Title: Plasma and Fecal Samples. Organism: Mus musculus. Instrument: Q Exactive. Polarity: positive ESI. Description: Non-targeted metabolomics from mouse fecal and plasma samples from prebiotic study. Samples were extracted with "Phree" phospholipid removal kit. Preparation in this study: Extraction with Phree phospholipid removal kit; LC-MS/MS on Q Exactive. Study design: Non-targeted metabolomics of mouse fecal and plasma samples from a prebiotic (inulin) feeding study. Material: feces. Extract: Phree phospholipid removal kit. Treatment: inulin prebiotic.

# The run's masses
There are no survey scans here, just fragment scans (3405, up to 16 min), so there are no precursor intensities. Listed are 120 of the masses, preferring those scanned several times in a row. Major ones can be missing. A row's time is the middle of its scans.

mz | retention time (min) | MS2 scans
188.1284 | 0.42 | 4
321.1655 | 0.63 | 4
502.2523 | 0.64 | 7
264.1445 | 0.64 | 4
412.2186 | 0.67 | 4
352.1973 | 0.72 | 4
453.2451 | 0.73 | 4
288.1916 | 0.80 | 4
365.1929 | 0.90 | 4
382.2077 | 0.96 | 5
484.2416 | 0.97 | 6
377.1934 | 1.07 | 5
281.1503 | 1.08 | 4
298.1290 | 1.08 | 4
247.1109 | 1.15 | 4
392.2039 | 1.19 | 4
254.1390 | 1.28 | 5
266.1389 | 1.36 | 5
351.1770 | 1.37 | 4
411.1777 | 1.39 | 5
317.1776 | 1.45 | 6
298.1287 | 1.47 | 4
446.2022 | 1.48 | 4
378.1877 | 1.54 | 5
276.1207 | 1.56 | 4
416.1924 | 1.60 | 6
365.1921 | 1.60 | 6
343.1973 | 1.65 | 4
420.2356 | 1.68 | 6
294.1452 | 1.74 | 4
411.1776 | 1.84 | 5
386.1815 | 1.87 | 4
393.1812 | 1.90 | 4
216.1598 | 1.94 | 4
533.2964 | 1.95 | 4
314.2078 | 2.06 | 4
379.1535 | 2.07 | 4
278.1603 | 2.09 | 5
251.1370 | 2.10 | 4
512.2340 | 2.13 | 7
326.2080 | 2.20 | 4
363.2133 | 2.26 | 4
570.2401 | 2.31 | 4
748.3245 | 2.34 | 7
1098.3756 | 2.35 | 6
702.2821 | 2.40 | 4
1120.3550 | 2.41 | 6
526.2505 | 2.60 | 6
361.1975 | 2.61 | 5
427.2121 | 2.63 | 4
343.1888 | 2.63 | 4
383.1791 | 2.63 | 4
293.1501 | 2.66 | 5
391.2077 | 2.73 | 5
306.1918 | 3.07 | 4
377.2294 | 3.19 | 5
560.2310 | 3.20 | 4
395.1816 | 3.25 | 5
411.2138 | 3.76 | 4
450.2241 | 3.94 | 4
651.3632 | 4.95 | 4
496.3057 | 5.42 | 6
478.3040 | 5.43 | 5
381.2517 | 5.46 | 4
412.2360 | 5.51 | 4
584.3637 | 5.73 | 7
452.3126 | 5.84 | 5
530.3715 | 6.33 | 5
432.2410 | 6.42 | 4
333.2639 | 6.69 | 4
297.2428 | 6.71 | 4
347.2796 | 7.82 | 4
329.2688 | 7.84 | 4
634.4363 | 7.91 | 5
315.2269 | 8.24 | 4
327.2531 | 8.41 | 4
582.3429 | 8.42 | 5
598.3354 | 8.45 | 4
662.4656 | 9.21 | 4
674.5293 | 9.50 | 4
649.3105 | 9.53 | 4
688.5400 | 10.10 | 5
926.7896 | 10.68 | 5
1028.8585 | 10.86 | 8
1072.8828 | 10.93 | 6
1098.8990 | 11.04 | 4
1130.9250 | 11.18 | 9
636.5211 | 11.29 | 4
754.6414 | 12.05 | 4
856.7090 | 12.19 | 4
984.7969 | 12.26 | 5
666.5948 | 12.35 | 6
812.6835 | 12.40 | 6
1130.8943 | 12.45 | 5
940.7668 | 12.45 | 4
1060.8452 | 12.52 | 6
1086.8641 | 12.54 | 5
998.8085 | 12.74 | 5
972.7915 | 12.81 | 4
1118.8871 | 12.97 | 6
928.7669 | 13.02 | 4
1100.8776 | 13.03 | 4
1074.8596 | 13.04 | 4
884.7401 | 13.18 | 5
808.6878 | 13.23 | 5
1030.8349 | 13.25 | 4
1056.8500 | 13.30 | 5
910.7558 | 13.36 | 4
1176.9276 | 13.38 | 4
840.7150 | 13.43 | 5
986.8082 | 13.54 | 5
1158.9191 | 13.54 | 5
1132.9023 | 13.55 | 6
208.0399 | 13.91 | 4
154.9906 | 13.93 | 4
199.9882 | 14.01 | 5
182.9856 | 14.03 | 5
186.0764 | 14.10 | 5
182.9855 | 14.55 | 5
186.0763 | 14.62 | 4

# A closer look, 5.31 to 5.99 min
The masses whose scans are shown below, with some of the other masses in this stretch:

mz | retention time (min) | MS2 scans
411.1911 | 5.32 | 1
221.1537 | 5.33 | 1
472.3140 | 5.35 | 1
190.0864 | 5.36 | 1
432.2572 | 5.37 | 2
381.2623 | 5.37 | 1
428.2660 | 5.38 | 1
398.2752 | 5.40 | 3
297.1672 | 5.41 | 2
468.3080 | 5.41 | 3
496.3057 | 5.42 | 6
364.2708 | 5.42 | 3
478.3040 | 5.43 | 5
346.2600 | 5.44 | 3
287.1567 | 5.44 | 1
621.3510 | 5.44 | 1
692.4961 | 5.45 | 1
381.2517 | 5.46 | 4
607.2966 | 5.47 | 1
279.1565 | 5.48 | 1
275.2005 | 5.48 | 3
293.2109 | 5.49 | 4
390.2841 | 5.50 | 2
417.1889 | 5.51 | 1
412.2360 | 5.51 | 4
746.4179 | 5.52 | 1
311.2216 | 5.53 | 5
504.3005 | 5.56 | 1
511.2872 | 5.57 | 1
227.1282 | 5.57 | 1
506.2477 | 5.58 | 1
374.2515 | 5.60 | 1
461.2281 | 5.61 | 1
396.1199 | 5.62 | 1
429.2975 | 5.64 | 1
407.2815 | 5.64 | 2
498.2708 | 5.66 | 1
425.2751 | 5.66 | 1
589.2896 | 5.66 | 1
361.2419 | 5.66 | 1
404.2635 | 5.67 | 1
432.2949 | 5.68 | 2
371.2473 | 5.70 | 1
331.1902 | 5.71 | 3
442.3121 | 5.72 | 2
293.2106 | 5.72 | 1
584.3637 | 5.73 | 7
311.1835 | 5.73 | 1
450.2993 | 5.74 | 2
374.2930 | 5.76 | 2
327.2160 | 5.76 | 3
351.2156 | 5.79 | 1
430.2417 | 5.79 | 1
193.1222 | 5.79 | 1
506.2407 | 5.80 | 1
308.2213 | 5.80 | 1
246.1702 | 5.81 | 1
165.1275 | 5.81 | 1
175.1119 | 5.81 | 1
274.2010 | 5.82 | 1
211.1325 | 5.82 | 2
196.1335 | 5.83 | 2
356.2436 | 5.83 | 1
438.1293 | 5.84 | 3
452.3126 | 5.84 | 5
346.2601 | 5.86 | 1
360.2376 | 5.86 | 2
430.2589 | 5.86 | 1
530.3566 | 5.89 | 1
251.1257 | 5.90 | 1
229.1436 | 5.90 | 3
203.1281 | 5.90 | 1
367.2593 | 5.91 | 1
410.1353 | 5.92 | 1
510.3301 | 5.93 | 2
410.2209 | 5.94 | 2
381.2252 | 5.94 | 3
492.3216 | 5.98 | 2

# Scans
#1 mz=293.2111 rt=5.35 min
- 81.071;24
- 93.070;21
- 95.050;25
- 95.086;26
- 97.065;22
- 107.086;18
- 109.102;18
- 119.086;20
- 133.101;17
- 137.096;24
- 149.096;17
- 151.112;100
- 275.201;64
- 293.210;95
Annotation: The ion is C18H29O3+. Confidence 1.00.
Peaks:
- m/z 293.210 precursor
- m/z 275.201 C18H27O2+ (H2O lost)
- m/z 151.112 C10H15O+
- m/z 149.096 C10H13O+
- m/z 137.096 C9H13O+
- m/z 133.101 C10H13+
- m/z 119.086 C9H11+
- m/z 109.102 C8H13+
- m/z 107.086 C8H11+
- m/z 97.065 C6H9O+
- m/z 95.086 C7H11+
- m/z 95.050 C6H7O+
- m/z 93.070 C7H9+
- m/z 81.071 C6H9+

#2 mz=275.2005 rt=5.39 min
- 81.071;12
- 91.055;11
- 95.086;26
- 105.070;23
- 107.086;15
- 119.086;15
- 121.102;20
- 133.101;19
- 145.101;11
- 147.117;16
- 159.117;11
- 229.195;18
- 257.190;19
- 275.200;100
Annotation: The ion is C18H27O2+. Confidence 1.00.
Peaks:
- m/z 275.200 precursor
- m/z 257.190 C18H25O+ (H2O lost)
- m/z 229.195 C17H25+ (CH2O2 lost)
- m/z 159.117 C12H15+
- m/z 147.117 C11H15+
- m/z 145.101 C11H13+
- m/z 133.101 C10H13+
- m/z 121.102 C9H13+
- m/z 119.086 C9H11+
- m/z 107.086 C8H11+
- m/z 105.070 C8H9+
- m/z 95.086 C7H11+
- m/z 91.055 C7H7+
- m/z 81.071 C6H9+

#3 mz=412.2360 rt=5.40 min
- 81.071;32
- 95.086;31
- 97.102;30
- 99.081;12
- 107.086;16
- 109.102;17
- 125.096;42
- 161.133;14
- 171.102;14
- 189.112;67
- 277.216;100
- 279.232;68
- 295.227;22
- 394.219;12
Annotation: Tentative composition C18H38NO7S+. Confidence 0.72.
Peaks:
- m/z 189.112 C9H17O4+
- m/z 171.102 C9H15O3+
- m/z 161.133 C12H17+
- m/z 125.096 C8H13O+
- m/z 109.102 C8H13+
- m/z 107.086 C8H11+
- m/z 99.081 C6H11O+
- m/z 97.102 C7H13+
- m/z 95.086 C7H11+
- m/z 81.071 C6H9+

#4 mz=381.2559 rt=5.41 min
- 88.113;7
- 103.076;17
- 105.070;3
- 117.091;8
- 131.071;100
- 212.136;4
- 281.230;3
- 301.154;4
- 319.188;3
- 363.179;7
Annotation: Small ions: 131.071 C6H11O3+, 117.091 C6H13O2+, 103.076 C5H11O2+, 88.113 C5H14N+. Tentative formulas, best first: C22H38O3P+ 0.14. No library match.

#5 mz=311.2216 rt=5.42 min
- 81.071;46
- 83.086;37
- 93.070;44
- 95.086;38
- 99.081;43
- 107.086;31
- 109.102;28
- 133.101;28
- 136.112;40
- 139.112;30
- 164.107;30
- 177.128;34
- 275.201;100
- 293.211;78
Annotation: The ion is C18H31O4+. Confidence 1.00.
Peaks:
- m/z 293.211 C18H29O3+ (H2O lost)
- m/z 275.201 C18H27O2+ (2 H2O lost)
- m/z 177.128 C12H17O+
- m/z 139.112 C9H15O+
- m/z 133.101 C10H13+
- m/z 109.102 C8H13+
- m/z 107.086 C8H11+
- m/z 99.081 C6H11O+
- m/z 95.086 C7H11+
- m/z 93.070 C7H9+
- m/z 83.086 C6H11+
- m/z 81.071 C6H9+

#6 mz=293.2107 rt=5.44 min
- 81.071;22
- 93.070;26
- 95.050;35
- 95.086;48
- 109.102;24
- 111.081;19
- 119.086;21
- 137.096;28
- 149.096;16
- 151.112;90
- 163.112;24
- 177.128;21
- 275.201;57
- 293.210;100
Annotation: The ion is C18H29O3+. Confidence 1.00.
Peaks:
- m/z 293.210 precursor
- m/z 275.201 C18H27O2+ (H2O lost)
- m/z 177.128 C12H17O+
- m/z 163.112 C11H15O+
- m/z 151.112 C10H15O+
- m/z 149.096 C10H13O+
- m/z 137.096 C9H13O+
- m/z 119.086 C9H11+
- m/z 111.081 C7H11O+
- m/z 109.102 C8H13+
- m/z 95.086 C7H11+
- m/z 95.050 C6H7O+
- m/z 93.070 C7H9+
- m/z 81.071 C6H9+

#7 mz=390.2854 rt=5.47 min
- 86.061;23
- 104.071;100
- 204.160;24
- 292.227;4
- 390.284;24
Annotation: Tentative composition C20H40NO6+. A better scan would help confirm this. Confidence 0.79.
Peaks:
- m/z 390.284 precursor
- m/z 292.227 C18H30NO2+
- m/z 204.160 C10H22NO3+
- m/z 104.071 C4H10NO2+
- m/z 86.061 C4H8NO+

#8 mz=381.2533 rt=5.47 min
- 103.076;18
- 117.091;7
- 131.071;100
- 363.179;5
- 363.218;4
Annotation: Small ions: 131.071 C6H11O3+, 117.091 C6H13O2+, 103.076 C5H11O2+. No confident formula. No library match.

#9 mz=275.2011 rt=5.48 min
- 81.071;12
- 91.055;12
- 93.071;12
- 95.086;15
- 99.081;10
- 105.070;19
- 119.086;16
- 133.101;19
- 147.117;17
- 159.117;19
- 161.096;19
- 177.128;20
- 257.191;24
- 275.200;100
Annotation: The ion is C18H27O2+. Confidence 1.00.
Peaks:
- m/z 275.200 precursor
- m/z 257.191 C18H25O+ (H2O lost)
- m/z 177.128 C12H17O+ (C6H10O lost)
- m/z 161.096 C11H13O+
- m/z 159.117 C12H15+
- m/z 147.117 C11H15+
- m/z 133.101 C10H13+
- m/z 119.086 C9H11+
- m/z 105.070 C8H9+
- m/z 99.081 C6H11O+
- m/z 95.086 C7H11+
- m/z 93.071 C7H9+
- m/z 91.055 C7H7+
- m/z 81.071 C6H9+

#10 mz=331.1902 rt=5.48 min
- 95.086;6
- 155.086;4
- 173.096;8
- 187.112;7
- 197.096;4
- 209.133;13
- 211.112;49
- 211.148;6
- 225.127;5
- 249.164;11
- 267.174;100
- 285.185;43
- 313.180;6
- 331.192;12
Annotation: Tentatively 15-Hydroxy-7-oxodehydroabietic acid, CC(C)(O)c1ccc2c(c1)C(=O)CC1C(C)(C(=O)O)CCCC21C or a related isomer (C20H26O4, [M+H]+). Confidence 0.67. Likely class: Prenol lipids.
Peaks:
- m/z 331.192 precursor
- m/z 313.180 C20H25O3+ (H2O lost)
- m/z 285.185 C19H25O2+ (CH2O2 lost)
- m/z 267.174 C19H23O+ (CH2O2 + H2O lost)
- m/z 249.164 C19H21+
- m/z 225.127 C16H17O+
- m/z 211.148 C16H19+
- m/z 211.112 C15H15O+
- m/z 209.133 C16H17+
- m/z 197.096 C14H13O+
- m/z 187.112 C13H15O+
- m/z 173.096 C12H13O+
- m/z 155.086 C12H11+
- m/z 95.086 C7H11+
Structure candidates for C20H26O4 [M+H]+, most likely first:
- 0.24 15-Hydroxy-7-oxodehydroabietic acid, CC(C)(O)c1ccc2c(c1)C(=O)CC1C(C)(C(=O)O)CCCC21C
- 0.12 C=C(CO)c1ccc2c(c1)C(O)CC1C(C)(C(=O)O)CCCC21C
- 0.64 not listed

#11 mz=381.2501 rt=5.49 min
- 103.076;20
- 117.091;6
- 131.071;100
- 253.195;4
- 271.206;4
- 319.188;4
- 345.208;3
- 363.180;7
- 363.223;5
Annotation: Tentative composition C18H37O8+. Confidence 0.61.
Peaks:
- m/z 131.071 C6H11O3+
- m/z 117.091 C6H13O2+
- m/z 103.076 C5H11O2+
Structure candidates for C18H36O8 [M+H]+, most likely first:
- 0.13 CC(O)COC(C)COC(C)COC(C)COC(C)COC(C)C(=O)O (in silico)
- 0.87 not listed

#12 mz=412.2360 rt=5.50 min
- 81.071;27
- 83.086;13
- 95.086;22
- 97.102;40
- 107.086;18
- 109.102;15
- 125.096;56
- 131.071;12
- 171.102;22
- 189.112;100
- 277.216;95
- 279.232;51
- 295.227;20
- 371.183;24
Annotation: Tentative composition C18H38NO7S+. Confidence 0.72.
Peaks:
- m/z 189.112 C9H17O4+
- m/z 171.102 C9H15O3+
- m/z 131.071 C6H11O3+
- m/z 125.096 C8H13O+
- m/z 109.102 C8H13+
- m/z 107.086 C8H11+
- m/z 97.102 C7H13+
- m/z 95.086 C7H11+
- m/z 83.086 C6H11+
- m/z 81.071 C6H9+

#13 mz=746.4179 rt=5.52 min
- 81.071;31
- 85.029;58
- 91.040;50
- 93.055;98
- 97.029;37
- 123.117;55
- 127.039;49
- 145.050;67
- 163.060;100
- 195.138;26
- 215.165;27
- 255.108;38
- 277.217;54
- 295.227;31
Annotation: Tentative composition C33H64NO17+. Confidence 0.52.
Peaks:
- m/z 295.227 C18H31O3+
- m/z 277.217 C18H29O2+
- m/z 255.108 C9H19O8+
- m/z 215.165 C12H23O3+
- m/z 195.138 C12H19O2+
- m/z 163.060 C6H11O5+
- m/z 145.050 C6H9O4+
- m/z 127.039 C6H7O3+
- m/z 123.117 C9H15+
- m/z 97.029 C5H5O2+
- m/z 93.055 C3H9O3+
- m/z 91.040 C3H7O3+
- m/z 85.029 C4H5O2+
- m/z 81.071 C6H9+

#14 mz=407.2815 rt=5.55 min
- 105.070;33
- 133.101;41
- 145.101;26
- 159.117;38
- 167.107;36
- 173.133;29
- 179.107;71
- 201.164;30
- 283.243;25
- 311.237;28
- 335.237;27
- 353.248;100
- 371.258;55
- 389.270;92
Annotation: C24H39O5+; most likely C24H38O5 as [M+H]+. No structure assigned. Confidence 0.98. Likely class: Steroids and steroid derivatives.
Peaks:
- m/z 389.270 C24H37O4+ (H2O lost)
- m/z 371.258 C24H35O3+ (2 H2O lost)
- m/z 353.248 C24H33O2+ (3 H2O lost)
- m/z 335.237 C24H31O+
- m/z 311.237 C22H31O+
- m/z 283.243 C21H31+
- m/z 201.164 C15H21+
- m/z 179.107 C11H15O2+
- m/z 173.133 C13H17+
- m/z 167.107 C10H15O2+
- m/z 159.117 C12H15+
- m/z 145.101 C11H13+
- m/z 133.101 C10H13+
- m/z 105.070 C8H9+

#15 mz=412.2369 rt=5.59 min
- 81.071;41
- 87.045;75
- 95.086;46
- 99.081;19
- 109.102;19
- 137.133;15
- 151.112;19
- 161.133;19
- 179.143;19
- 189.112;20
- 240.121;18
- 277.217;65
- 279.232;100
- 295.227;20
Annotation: Tentative composition C18H38NO7S+. Confidence 0.72.
Peaks:
- m/z 189.112 C9H17O4+
- m/z 179.143 C12H19O+
- m/z 161.133 C12H17+
- m/z 151.112 C10H15O+
- m/z 137.133 C10H17+
- m/z 109.102 C8H13+
- m/z 99.081 C6H11O+
- m/z 95.086 C7H11+
- m/z 87.045 C4H7O2+
- m/z 81.071 C6H9+

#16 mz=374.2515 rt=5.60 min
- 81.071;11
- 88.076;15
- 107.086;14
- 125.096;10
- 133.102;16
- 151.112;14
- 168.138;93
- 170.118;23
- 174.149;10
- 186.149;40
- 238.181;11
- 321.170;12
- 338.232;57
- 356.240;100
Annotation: Tentative composition C19H36NO6+. Confidence 0.69.
Peaks:
- m/z 338.232 C19H32NO4+ (2 H2O lost)
- m/z 238.181 C14H24NO2+
- m/z 186.149 C10H20NO2+
- m/z 174.149 C9H20NO2+
- m/z 170.118 C9H16NO2+
- m/z 168.138 C10H18NO+
- m/z 151.112 C10H15O+
- m/z 133.102 C10H13+
- m/z 125.096 C8H13O+
- m/z 107.086 C8H11+
- m/z 88.076 C4H10NO+
- m/z 81.071 C6H9+

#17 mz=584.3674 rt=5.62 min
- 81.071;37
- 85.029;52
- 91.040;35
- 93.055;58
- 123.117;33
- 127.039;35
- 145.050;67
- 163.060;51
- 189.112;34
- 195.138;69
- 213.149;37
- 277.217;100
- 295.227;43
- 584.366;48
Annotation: C27H54NO12+; most likely C27H50O12 as [M+NH4]+. No structure assigned. Confidence 0.74.
Peaks:
- m/z 584.366 precursor
- m/z 295.227 C18H31O3+
- m/z 277.217 C18H29O2+
- m/z 213.149 C12H21O3+
- m/z 195.138 C12H19O2+
- m/z 189.112 C9H17O4+
- m/z 163.060 C6H11O5+
- m/z 145.050 C6H9O4+
- m/z 127.039 C6H7O3+
- m/z 123.117 C9H15+
- m/z 93.055 C3H9O3+
- m/z 91.040 C3H7O3+
- m/z 85.029 C4H5O2+
- m/z 81.071 C6H9+

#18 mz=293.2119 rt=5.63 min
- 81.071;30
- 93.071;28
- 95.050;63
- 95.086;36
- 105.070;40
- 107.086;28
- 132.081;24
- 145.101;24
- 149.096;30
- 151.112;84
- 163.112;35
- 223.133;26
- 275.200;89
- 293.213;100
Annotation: The ion is C18H29O3+. Confidence 1.00. Likely class: Fatty Acyls.
Peaks:
- m/z 293.213 precursor
- m/z 223.133 C13H19O3+ (C5H10 lost)
- m/z 163.112 C11H15O+
- m/z 151.112 C10H15O+
- m/z 149.096 C10H13O+
- m/z 145.101 C11H13+
- m/z 107.086 C8H11+
- m/z 105.070 C8H9+
- m/z 95.086 C7H11+
- m/z 95.050 C6H7O+
- m/z 93.071 C7H9+
- m/z 81.071 C6H9+

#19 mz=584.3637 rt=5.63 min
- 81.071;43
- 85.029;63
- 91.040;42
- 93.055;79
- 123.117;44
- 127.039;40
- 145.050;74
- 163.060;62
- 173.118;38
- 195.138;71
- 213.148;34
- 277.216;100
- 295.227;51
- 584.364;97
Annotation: C27H54NO12+; most likely C27H50O12 as [M+NH4]+. No structure assigned. Confidence 0.74.
Peaks:
- m/z 584.364 precursor
- m/z 295.227 C18H31O3+
- m/z 277.216 C18H29O2+
- m/z 213.148 C12H21O3+
- m/z 195.138 C12H19O2+
- m/z 173.118 C9H17O3+
- m/z 163.060 C6H11O5+
- m/z 145.050 C6H9O4+
- m/z 127.039 C6H7O3+
- m/z 123.117 C9H15+
- m/z 93.055 C3H9O3+
- m/z 91.040 C3H7O3+
- m/z 85.029 C4H5O2+
- m/z 81.071 C6H9+

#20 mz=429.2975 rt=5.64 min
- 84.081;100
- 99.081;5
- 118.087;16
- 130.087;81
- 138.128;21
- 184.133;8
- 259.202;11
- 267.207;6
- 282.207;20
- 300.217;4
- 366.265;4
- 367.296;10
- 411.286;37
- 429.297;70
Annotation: Tentative formulas, best first: C22H41N2O6+ 0.72. If right, neutral C22H40N2O6, [M+H]+. If C22H41N2O6+: fragments: 411.286 C22H39N2O5+, 367.296 C21H39N2O3+, 300.217 C16H30NO4+, 282.207 C16H28NO3+, 267.207 C15H27N2O2+, 259.202 C13H27N2O3+, 184.133 C10H18NO2+, 138.128 C9H16N+, 130.087 C6H12NO2+, 118.087 C5H12NO2+, 99.081 C6H11O+, 84.081 C5H10N+. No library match.

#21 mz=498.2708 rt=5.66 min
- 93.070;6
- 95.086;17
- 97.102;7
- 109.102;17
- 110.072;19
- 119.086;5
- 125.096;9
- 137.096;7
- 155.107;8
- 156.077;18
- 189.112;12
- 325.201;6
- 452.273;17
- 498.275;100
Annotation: Small ions: 156.077 C6H10N3O2+, 155.107 C9H15O2+, 137.096 C9H13O+, 125.096 C8H13O+, 119.086 C9H11+, 109.102 C8H13+, 97.102 C7H13+, 95.086 C7H11+, 93.070 C7H9+. No confident formula. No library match.

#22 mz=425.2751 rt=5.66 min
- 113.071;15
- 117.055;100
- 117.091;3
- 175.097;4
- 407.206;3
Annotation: C20H41O9+; most likely C20H40O9 as [M+H]+. No structure assigned. Confidence 0.72.
Peaks:
- m/z 117.055 C5H9O3+

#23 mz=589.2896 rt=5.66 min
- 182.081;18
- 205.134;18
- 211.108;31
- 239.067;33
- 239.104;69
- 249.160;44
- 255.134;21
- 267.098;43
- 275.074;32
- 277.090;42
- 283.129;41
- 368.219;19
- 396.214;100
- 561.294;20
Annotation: Tentative composition C29H41N4O9+. Confidence 0.50.
Peaks:
- m/z 561.294 C28H41N4O8+ (CO lost)
- m/z 396.214 C19H30N3O6+
- m/z 368.219 C18H30N3O5+
- m/z 283.129 C13H19N2O5+
- m/z 277.090 C21H11N+•
- m/z 267.098 C12H15N2O5+
- m/z 255.134 C12H19N2O4+
- m/z 249.160 C14H21N2O2+
- m/z 239.104 C11H15N2O4+
- m/z 239.067 C10H11N2O5+
- m/z 211.108 C10H15N2O3+
- m/z 205.134 C12H17N2O+
- m/z 182.081 C9H12NO3+

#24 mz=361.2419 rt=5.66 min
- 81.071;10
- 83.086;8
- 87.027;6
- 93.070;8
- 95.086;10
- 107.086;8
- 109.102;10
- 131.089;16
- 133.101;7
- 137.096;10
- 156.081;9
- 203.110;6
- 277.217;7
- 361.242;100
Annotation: Small ions: 156.081 C11H10N+, 137.096 C9H13O+, 133.101 C10H13+, 109.102 C8H13+, 107.086 C8H11+, 95.086 C7H11+, 93.070 C7H9+, 83.086 C6H11+, 81.071 C6H9+. No confident formula. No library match.

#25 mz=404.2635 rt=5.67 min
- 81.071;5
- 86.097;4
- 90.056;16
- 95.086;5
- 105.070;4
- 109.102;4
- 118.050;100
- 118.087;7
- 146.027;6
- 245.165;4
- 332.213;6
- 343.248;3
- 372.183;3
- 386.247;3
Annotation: Tentative composition C20H38NO7+. The call may need more than this one scan. Confidence 0.60.
Peaks:
- m/z 109.102 C8H13+
- m/z 95.086 C7H11+
- m/z 81.071 C6H9+

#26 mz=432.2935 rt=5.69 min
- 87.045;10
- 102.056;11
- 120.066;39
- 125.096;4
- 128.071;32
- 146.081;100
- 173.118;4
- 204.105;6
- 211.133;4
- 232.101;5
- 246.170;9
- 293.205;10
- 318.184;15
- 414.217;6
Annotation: C22H42NO7+; most likely C22H41NO7 as [M+H]+. No structure assigned. A better scan would help confirm this. Confidence 0.85.
Peaks:
- m/z 318.184 C19H26O4+•
- m/z 246.170 C12H24NO4+
- m/z 146.081 C6H12NO3+
- m/z 128.071 C6H10NO2+
- m/z 120.066 C4H10NO3+
- m/z 102.056 C4H8NO2+
- m/z 87.045 C4H7O2+

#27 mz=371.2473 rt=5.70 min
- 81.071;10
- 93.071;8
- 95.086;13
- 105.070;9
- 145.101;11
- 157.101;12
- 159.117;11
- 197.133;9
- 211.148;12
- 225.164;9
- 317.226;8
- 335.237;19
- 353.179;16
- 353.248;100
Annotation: Small ions: 159.117 C12H15+, 157.101 C12H13+, 145.101 C11H13+, 105.070 C8H9+, 95.086 C7H11+, 93.071 C7H9+, 81.071 C6H9+. No confident formula. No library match.

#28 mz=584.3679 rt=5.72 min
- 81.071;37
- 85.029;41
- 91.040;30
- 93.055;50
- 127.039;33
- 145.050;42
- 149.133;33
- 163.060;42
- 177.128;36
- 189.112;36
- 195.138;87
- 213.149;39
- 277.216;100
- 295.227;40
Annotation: C27H54NO12+; most likely C27H50O12 as [M+NH4]+. No structure assigned. Confidence 0.74.
Peaks:
- m/z 295.227 C18H31O3+
- m/z 277.216 C18H29O2+
- m/z 213.149 C12H21O3+
- m/z 195.138 C12H19O2+
- m/z 189.112 C9H17O4+
- m/z 177.128 C12H17O+
- m/z 163.060 C6H11O5+
- m/z 149.133 C11H17+
- m/z 145.050 C6H9O4+
- m/z 127.039 C6H7O3+
- m/z 93.055 C3H9O3+
- m/z 91.040 C3H7O3+
- m/z 85.029 C4H5O2+
- m/z 81.071 C6H9+

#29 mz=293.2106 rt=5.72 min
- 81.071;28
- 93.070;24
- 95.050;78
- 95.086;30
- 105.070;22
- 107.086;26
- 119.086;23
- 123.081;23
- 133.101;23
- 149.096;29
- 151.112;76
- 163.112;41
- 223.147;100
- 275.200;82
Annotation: The ion is C18H29O3+. Confidence 1.00.
Peaks:
- m/z 275.200 C18H27O2+ (H2O lost)
- m/z 163.112 C11H15O+
- m/z 151.112 C10H15O+
- m/z 149.096 C10H13O+
- m/z 133.101 C10H13+
- m/z 123.081 C8H11O+
- m/z 119.086 C9H11+
- m/z 107.086 C8H11+
- m/z 105.070 C8H9+
- m/z 95.086 C7H11+
- m/z 95.050 C6H7O+
- m/z 93.070 C7H9+
- m/z 81.071 C6H9+

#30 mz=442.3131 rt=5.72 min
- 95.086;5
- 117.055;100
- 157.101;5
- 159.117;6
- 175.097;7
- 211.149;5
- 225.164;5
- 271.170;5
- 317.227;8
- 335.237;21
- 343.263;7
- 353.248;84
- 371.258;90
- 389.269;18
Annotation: Small ions: 159.117 C12H15+, 157.101 C12H13+, 117.055 C5H9O3+, 95.086 C7H11+. No confident formula. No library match.

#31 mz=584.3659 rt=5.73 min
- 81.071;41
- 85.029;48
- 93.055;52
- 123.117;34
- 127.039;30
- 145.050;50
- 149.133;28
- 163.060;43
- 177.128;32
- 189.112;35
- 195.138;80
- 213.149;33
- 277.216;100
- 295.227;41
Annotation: C27H54NO12+; most likely C27H50O12 as [M+NH4]+. No structure assigned. Confidence 0.74.
Peaks:
- m/z 295.227 C18H31O3+
- m/z 277.216 C18H29O2+
- m/z 213.149 C12H21O3+
- m/z 195.138 C12H19O2+
- m/z 189.112 C9H17O4+
- m/z 177.128 C12H17O+
- m/z 163.060 C6H11O5+
- m/z 149.133 C11H17+
- m/z 145.050 C6H9O4+
- m/z 127.039 C6H7O3+
- m/z 123.117 C9H15+
- m/z 93.055 C3H9O3+
- m/z 85.029 C4H5O2+
- m/z 81.071 C6H9+

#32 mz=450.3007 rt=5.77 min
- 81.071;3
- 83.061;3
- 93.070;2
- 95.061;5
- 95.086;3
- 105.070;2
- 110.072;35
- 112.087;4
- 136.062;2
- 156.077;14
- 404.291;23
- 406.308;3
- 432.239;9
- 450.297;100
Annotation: Small ions: 156.077 C6H10N3O2+, 136.062 C5H6N5+, 105.070 C8H9+, 95.086 C7H11+, 95.061 C5H7N2+, 93.070 C7H9+, 83.061 C4H7N2+, 81.071 C6H9+. No confident formula. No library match.

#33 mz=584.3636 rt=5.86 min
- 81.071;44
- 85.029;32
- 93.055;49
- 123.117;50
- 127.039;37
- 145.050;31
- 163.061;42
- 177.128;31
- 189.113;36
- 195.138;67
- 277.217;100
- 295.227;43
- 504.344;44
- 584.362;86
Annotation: Tentative composition C27H54NO12+. A better scan would help confirm this. Confidence 0.72.
Peaks:
- m/z 584.362 precursor
- m/z 295.227 C18H31O3+
- m/z 277.217 C18H29O2+
- m/z 195.138 C12H19O2+
- m/z 189.113 C9H17O4+
- m/z 177.128 C12H17O+
- m/z 163.061 C6H11O5+
- m/z 145.050 C6H9O4+
- m/z 127.039 C6H7O3+
- m/z 123.117 C9H15+
- m/z 93.055 C3H9O3+
- m/z 85.029 C4H5O2+
- m/z 81.071 C6H9+

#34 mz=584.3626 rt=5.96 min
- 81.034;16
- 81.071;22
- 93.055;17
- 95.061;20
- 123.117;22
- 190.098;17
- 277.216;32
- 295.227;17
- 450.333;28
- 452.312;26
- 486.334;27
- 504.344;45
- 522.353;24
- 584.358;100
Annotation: Small ions: 123.117 C9H15+, 95.061 C5H7N2+, 93.055 C3H9O3+, 81.071 C6H9+, 81.034 C5H5O+. No confident formula. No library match.

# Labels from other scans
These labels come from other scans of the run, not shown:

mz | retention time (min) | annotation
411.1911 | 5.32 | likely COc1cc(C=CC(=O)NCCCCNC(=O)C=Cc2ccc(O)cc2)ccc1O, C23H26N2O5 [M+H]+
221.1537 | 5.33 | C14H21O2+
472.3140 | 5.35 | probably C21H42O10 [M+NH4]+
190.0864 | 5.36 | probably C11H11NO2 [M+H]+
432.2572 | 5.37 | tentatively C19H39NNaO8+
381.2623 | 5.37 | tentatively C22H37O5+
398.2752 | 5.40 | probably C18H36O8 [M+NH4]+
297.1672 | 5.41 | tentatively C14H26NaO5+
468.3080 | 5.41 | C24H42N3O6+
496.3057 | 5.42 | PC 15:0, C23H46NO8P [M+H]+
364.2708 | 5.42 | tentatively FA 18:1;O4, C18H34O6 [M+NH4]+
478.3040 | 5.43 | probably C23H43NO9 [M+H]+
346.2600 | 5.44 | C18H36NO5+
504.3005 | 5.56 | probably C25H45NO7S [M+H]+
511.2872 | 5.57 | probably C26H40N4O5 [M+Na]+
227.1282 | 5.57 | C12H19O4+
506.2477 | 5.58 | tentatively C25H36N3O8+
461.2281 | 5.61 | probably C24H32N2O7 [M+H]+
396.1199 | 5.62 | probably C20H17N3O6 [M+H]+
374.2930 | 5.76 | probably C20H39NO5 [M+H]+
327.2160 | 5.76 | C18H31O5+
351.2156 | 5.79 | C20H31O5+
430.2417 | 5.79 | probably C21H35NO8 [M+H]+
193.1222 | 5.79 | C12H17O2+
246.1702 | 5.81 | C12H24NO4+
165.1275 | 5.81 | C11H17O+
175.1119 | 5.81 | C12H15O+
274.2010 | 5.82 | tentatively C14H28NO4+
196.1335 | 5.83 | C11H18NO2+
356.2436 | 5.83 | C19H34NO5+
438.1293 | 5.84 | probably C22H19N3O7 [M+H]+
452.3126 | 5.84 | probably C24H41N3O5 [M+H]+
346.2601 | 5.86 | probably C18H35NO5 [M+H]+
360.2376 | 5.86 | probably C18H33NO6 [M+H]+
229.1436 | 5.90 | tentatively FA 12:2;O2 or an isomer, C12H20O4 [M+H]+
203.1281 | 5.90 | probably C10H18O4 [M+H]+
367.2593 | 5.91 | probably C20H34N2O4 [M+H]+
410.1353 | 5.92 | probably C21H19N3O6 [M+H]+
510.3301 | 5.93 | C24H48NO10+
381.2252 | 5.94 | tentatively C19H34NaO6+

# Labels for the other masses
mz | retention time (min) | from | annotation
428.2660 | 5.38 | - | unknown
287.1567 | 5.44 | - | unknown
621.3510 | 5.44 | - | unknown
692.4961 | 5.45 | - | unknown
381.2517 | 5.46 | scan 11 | tentatively C18H37O8+
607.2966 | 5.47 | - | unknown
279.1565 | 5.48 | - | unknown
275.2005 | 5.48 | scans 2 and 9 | C18H27O2+
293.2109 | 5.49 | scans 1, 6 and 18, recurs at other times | C18H29O3+ (perhaps background, or a peak's tail)
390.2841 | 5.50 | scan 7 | tentatively C20H40NO6+
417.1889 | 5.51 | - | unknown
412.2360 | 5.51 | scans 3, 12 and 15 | tentatively C18H38NO7S+
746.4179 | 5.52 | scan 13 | tentatively C33H64NO17+
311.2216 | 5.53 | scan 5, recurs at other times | C18H31O4+ (perhaps background, or a peak's tail)
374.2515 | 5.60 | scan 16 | tentatively C19H36NO6+
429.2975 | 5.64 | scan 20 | unknown
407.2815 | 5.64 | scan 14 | probably C24H38O5 [M+H]+
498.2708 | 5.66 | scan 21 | unknown
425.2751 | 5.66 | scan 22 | probably C20H40O9 [M+H]+
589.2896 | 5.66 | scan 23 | tentatively C29H41N4O9+
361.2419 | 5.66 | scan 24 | unknown
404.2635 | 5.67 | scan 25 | tentatively C20H38NO7+
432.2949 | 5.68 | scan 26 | probably C22H41NO7 [M+H]+
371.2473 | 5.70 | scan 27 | unknown
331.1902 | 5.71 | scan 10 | tentatively 15-Hydroxy-7-oxodehydroabietic acid or an isomer, C20H26O4 [M+H]+
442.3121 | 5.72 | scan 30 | unknown
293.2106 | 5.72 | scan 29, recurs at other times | C18H29O3+ (perhaps background, or a peak's tail)
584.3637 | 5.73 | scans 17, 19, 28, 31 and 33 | probably C27H50O12 [M+NH4]+
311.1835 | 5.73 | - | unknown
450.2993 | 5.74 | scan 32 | unknown
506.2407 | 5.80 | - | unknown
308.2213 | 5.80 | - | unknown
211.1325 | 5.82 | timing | probably [M+H-H2O]+ of the molecule that gives 229.1436 (tentatively FA 12:2;O2 or an isomer)
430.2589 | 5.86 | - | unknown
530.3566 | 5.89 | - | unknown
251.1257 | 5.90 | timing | probably [M+Na]+ of the molecule that gives 229.1436 (tentatively FA 12:2;O2 or an isomer)
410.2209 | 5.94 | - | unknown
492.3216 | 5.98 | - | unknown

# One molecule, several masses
- At 5.90 min, 3 masses probably come from one molecule, tentatively FA 12:2;O2 or an isomer (C12H20O4): 229.1436 [M+H]+, 251.1257 [M+Na]+ and 211.1325 [M+H-H2O]+.